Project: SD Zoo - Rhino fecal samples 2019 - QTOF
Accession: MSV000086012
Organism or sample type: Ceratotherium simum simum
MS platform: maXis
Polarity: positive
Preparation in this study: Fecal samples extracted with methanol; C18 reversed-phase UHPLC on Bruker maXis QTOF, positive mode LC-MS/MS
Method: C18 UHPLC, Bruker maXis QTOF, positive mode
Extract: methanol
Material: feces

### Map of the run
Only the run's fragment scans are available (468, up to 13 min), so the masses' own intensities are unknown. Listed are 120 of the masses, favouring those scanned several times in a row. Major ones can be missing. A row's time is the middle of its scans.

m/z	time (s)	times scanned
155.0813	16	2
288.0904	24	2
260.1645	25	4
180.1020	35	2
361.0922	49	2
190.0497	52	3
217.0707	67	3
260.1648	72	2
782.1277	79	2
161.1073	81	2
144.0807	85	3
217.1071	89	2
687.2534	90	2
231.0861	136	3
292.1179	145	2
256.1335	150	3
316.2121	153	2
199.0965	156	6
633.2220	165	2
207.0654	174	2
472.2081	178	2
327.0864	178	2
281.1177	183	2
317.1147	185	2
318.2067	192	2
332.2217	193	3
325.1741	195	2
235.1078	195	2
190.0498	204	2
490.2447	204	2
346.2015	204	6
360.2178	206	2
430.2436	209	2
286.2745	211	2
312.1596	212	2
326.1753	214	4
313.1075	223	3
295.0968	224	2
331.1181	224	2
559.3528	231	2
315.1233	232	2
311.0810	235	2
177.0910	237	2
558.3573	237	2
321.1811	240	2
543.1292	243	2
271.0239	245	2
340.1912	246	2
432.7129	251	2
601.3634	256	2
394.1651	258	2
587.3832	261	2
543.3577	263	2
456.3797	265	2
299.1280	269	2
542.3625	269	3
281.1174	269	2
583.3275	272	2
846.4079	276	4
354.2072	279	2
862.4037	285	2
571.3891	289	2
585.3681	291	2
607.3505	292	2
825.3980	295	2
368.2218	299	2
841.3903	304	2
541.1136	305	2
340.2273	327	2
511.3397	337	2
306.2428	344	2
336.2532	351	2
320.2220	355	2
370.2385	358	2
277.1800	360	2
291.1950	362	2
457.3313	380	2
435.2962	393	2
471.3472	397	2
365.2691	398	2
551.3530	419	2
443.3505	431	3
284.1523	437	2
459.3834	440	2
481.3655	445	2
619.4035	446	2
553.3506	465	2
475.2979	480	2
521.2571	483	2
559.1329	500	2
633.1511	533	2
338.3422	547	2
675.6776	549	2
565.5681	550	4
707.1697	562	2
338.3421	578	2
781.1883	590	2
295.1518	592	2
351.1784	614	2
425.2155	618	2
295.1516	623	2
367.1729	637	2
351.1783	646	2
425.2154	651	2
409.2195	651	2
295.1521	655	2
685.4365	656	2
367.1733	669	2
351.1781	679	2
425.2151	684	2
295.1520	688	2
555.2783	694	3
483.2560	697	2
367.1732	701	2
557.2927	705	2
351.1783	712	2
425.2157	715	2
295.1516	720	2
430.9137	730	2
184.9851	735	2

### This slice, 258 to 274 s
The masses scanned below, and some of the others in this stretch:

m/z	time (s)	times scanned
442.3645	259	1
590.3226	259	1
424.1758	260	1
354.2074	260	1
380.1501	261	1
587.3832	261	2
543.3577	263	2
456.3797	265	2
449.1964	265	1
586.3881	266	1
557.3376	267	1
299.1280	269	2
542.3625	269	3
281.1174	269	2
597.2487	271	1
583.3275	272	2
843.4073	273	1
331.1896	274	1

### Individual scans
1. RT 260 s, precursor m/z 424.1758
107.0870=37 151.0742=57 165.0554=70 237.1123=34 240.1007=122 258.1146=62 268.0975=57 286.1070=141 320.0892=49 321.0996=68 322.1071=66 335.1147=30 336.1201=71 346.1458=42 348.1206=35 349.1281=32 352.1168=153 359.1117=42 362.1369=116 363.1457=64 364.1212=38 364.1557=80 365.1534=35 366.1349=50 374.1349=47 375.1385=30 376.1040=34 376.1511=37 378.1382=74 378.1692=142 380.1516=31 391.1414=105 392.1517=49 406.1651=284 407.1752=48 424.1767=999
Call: C24H26NO6+; most likely C24H25NO6 as [M+H]+. No structure assigned. (p = 0.83).
Ranked candidates for C24H25NO6 [M+H]+:
  COc1ccc(OC)c(C2(O)c3ccc4[nH]c(C)c(OC)c(=O)c4c3C3CCC2O3)c1, p=9%
  COc1ccc(C2(O)c3ccc4[nH]c(C)c(OC)c(=O)c4c3C3CCC2O3)cc1OC, p=8%
  other, p=83%
Peak assignments:
  165.0554: C9H9O3+
  237.1123: C13H17O4+
  240.1007: C15H14NO2+
  268.0975: C16H14NO3+
  286.1070: C16H16NO4+
  321.0996: C19H15NO4+•
  322.1071: C19H16NO4+
  335.1147: C20H17NO4+•
  352.1168: C20H18NO5+ loss of C4H8O
  362.1369: C22H20NO4+ loss of C2H6O2
  363.1457: C22H21NO4+•
  364.1557: C22H22NO4+ loss of C2H4O2
  366.1349: C21H20NO5+ loss of C3H6O
  378.1692: C23H24NO4+ loss of CH2O2
  391.1414: C23H21NO5+•
  406.1651: C24H24NO5+ loss of H2O
  424.1767: C24H26NO6+ precursor

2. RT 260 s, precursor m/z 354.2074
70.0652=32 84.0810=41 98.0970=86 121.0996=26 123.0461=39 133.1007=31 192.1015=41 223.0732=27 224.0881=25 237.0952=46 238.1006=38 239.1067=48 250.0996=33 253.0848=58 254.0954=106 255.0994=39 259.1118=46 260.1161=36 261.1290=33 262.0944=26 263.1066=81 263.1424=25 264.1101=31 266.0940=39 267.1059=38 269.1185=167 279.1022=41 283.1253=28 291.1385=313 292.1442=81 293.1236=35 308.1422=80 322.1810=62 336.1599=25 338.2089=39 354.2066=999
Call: Ion formula probably C22H28NO3+. (p = 0.55).
Peak assignments:
  70.0652: C4H8N+
  84.0810: C5H10N+
  98.0970: C6H12N+
  133.1007: C10H13+
  192.1015: C11H14NO2+
  239.1067: C16H15O2+
  250.0996: C17H14O2+•
  253.0848: C16H13O3+
  259.1118: C19H15O+
  263.1424: C19H19O+ loss of C3H9NO2
  266.0940: C17H14O3+•
  269.1185: C17H17O3+ loss of C5H11N
  291.1385: C20H19O2+
  308.1422: C20H20O3+•
  322.1810: C21H24NO2+ loss of CH4O
  354.2066: C22H28NO3+ precursor

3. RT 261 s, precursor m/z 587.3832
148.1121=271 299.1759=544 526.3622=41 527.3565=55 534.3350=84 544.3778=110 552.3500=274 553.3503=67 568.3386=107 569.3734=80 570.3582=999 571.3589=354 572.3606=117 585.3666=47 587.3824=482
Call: Losses from the precursor: NH3 to 570.3582, HNCO to 544.3778. Low-mass fragments fit 148.1121 C10H14N+. Formula: undetermined. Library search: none.

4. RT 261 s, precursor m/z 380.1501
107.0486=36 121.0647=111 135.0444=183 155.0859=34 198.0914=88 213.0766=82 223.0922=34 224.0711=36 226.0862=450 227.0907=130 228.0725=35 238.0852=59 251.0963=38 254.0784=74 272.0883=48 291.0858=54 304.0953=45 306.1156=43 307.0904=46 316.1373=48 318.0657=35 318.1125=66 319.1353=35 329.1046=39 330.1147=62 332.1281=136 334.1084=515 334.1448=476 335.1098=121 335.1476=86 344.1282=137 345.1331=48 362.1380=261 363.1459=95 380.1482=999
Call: C22H22NO5+; most likely C22H21NO5 as [M+H]+. No structure assigned. (p = 0.82).
Peak assignments:
  107.0486: C7H7O+
  121.0647: C8H9O+
  135.0444: C8H7O2+
  155.0859: C12H11+
  198.0914: C13H12NO+
  213.0766: C10H13O5+
  224.0711: C14H10NO2+
  226.0862: C14H12NO2+
  238.0852: C15H12NO2+
  304.0953: C19H14NO3+ loss of C3H8O2
  318.1125: C20H16NO3+ loss of C2H6O2
  332.1281: C21H18NO3+ loss of CH4O2
  334.1084: C20H16NO4+ loss of C2H6O
  334.1448: C21H20NO3+ loss of CH2O2
  344.1282: C22H18NO3+ loss of 2 H2O
  362.1380: C22H20NO4+ loss of H2O
  363.1459: C22H21NO4+•
  380.1482: C22H22NO5+ precursor

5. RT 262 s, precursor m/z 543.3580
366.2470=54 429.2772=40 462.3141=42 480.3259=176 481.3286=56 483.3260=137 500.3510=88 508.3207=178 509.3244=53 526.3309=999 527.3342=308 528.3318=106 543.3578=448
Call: Losses from the precursor: NH3 to 526.3309, H2O + NH3 to 508.3207. Formula: undetermined. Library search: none.

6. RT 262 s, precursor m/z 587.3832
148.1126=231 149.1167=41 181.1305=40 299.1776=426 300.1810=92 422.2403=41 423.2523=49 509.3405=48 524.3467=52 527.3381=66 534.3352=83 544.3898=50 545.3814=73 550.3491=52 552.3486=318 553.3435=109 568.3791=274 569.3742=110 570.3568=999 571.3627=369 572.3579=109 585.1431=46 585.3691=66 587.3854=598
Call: Level 4: C30H48FN8O3+.
Peak assignments:
  181.1305: C5H17N4O3+
  299.1776: C15H24FN2O3+
  509.3405: C29H42FN6O+ loss of CH6N2O2
  534.3352: C30H41FN7O+ loss of 2 H2O + NH3
  552.3486: C30H43FN7O2+ loss of H2O + NH3
  553.3435: C29H42FN8O2+
  569.3742: C30H46FN8O2+ loss of H2O
  570.3568: C30H45FN7O3+ loss of NH3
  572.3579: C29H45FN8O3+•
  587.3854: C30H48FN8O3+ precursor

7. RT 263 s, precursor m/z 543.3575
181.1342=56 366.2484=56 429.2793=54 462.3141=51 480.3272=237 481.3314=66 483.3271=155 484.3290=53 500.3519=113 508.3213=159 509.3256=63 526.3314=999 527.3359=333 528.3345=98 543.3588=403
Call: Losses from the precursor: NH3 to 526.3314, H2O + NH3 to 508.3213, HNCO to 500.3519. Formula: undetermined. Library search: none.

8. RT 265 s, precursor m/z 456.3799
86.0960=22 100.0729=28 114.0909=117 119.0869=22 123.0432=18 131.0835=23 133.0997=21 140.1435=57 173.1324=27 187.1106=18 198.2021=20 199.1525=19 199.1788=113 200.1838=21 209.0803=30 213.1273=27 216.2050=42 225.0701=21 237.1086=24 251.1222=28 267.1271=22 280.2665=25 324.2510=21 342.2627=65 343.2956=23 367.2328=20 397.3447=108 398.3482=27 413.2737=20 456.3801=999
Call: Low-mass fragments fit 173.1324 C13H17+, 140.1435 C9H18N+, 86.0960 C5H12N+. Formula: undetermined. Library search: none.

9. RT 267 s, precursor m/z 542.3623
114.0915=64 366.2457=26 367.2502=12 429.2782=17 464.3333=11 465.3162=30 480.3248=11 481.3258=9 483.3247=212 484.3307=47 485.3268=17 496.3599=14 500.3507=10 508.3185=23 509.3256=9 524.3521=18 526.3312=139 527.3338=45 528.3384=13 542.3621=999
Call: Low-mass fragments fit 114.0915 C6H12NO+. Ranked ion formulas (unconfirmed): C28H52N3O5S+, score 0.08. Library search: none.

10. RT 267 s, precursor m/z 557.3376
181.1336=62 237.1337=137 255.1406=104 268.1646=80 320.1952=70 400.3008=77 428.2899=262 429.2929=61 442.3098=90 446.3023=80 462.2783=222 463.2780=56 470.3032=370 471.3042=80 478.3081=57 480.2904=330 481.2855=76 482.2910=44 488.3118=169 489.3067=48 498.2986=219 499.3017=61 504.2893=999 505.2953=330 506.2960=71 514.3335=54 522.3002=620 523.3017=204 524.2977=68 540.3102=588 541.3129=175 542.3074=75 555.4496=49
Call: Losses from the precursor: NH3 to 540.3102, H2O + NH3 to 522.3002. Ranked ion formulas (unconfirmed): C27H49N4O6S+, score 0.22. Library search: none.

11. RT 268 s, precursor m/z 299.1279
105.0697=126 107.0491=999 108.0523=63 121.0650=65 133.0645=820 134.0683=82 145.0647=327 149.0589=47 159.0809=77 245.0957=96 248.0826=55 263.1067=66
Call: Enterolactone, C18H18O4, [M+H]+, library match (level 2). SMILES O=C1OCC(Cc2cccc(O)c2)C1Cc1cccc(O)c1 Isomers are not excluded. Compound class: Lignans, neolignans and related compounds / Furanoid lignans.
Peak assignments:
  105.0697: C8H9+
  107.0491: C7H7O+ (*Cc1cccc(O)c1)
  121.0650: C8H9O+
  133.0645: C9H9O+
  145.0647: C10H9O+
  149.0589: C9H9O2+
  159.0809: C11H11O+
  245.0957: C18H13O+ loss of 3 H2O

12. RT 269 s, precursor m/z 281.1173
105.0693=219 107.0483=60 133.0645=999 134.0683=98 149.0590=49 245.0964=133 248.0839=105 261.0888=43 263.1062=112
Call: The ion is C18H17O3+. (p = 1.00). Likely class: Furanoid lignans.
Peak assignments:
  105.0693: C8H9+
  107.0483: C7H7O+
  133.0645: C9H9O+
  149.0590: C9H9O2+
  245.0964: C18H13O+ loss of 2 H2O
  248.0839: C17H12O2+•
  263.1062: C18H15O2+ loss of H2O

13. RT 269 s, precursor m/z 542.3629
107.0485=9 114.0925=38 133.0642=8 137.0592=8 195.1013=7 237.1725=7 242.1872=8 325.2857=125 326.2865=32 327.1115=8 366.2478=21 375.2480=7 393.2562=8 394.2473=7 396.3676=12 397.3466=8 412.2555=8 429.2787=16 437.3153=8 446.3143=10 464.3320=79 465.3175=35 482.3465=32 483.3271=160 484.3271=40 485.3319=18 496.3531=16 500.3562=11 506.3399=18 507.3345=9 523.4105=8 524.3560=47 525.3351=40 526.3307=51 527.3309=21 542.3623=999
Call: Losses from the precursor: NH3 to 525.3351, 2 H2O to 506.3399. Formula: undetermined. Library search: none.

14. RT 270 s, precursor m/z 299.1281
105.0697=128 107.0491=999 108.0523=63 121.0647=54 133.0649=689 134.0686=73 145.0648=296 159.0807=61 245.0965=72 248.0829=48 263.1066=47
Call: [M+H]+ of Enterolactone (C18H18O4); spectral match. O=C1OCC(Cc2cccc(O)c2)C1Cc1cccc(O)c1. Compound class: Lignans, neolignans and related compounds > Furanoid lignans.
Peak assignments:
  105.0697: C8H9+
  107.0491: C7H7O+ (*Cc1cccc(O)c1)
  121.0647: C8H9O+
  133.0649: C9H9O+
  145.0648: C10H9O+
  159.0807: C11H11O+
  245.0965: C18H13O+ loss of 3 H2O

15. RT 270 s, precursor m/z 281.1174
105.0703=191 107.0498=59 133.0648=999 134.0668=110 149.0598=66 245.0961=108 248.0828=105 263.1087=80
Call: The ion is C18H17O3+. (p = 0.98). Likely class: Furanoid lignans.
Peak assignments:
  105.0703: C8H9+
  107.0498: C7H7O+
  133.0648: C9H9O+
  149.0598: C9H9O2+
  245.0961: C18H13O+ loss of 2 H2O
  248.0828: C17H12O2+•

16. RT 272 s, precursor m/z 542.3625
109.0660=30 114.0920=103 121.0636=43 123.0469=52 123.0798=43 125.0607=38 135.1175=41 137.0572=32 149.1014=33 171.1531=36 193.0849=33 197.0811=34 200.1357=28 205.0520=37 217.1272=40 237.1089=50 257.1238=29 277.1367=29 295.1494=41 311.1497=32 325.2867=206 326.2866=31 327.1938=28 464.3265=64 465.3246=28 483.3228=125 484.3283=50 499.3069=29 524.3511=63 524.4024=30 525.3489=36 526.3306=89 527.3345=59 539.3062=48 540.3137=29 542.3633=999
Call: Losses from the precursor: H2O to 524.3511. Low-mass fragments fit 135.1175 C10H15+, 114.0920 C6H12NO+. Formula: undetermined. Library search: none.

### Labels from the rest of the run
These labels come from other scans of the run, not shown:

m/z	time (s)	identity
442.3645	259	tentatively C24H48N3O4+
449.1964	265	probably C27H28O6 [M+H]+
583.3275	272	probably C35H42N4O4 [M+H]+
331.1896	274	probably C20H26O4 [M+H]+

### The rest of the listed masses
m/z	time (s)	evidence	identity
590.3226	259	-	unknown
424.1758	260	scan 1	probably C24H25NO6 [M+H]+
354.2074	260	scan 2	tentatively C22H28NO3+
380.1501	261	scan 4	probably C22H21NO5 [M+H]+
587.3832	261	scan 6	C30H48FN8O3+
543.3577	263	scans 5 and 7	unknown
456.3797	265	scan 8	unknown
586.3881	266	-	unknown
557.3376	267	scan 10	unknown
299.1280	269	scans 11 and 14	putatively Enterolactone, C18H18O4 [M+H]+
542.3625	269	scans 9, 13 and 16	unknown
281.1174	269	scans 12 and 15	C18H17O3+
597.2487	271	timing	probably [2M+H]+ of the molecule that gives 299.1280 (putatively Enterolactone)
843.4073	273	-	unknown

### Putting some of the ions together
- At 269 s, 2 masses probably come from one molecule, putatively Enterolactone (C18H18O4): 299.1280 [M+H]+ and 597.2487 [2M+H]+.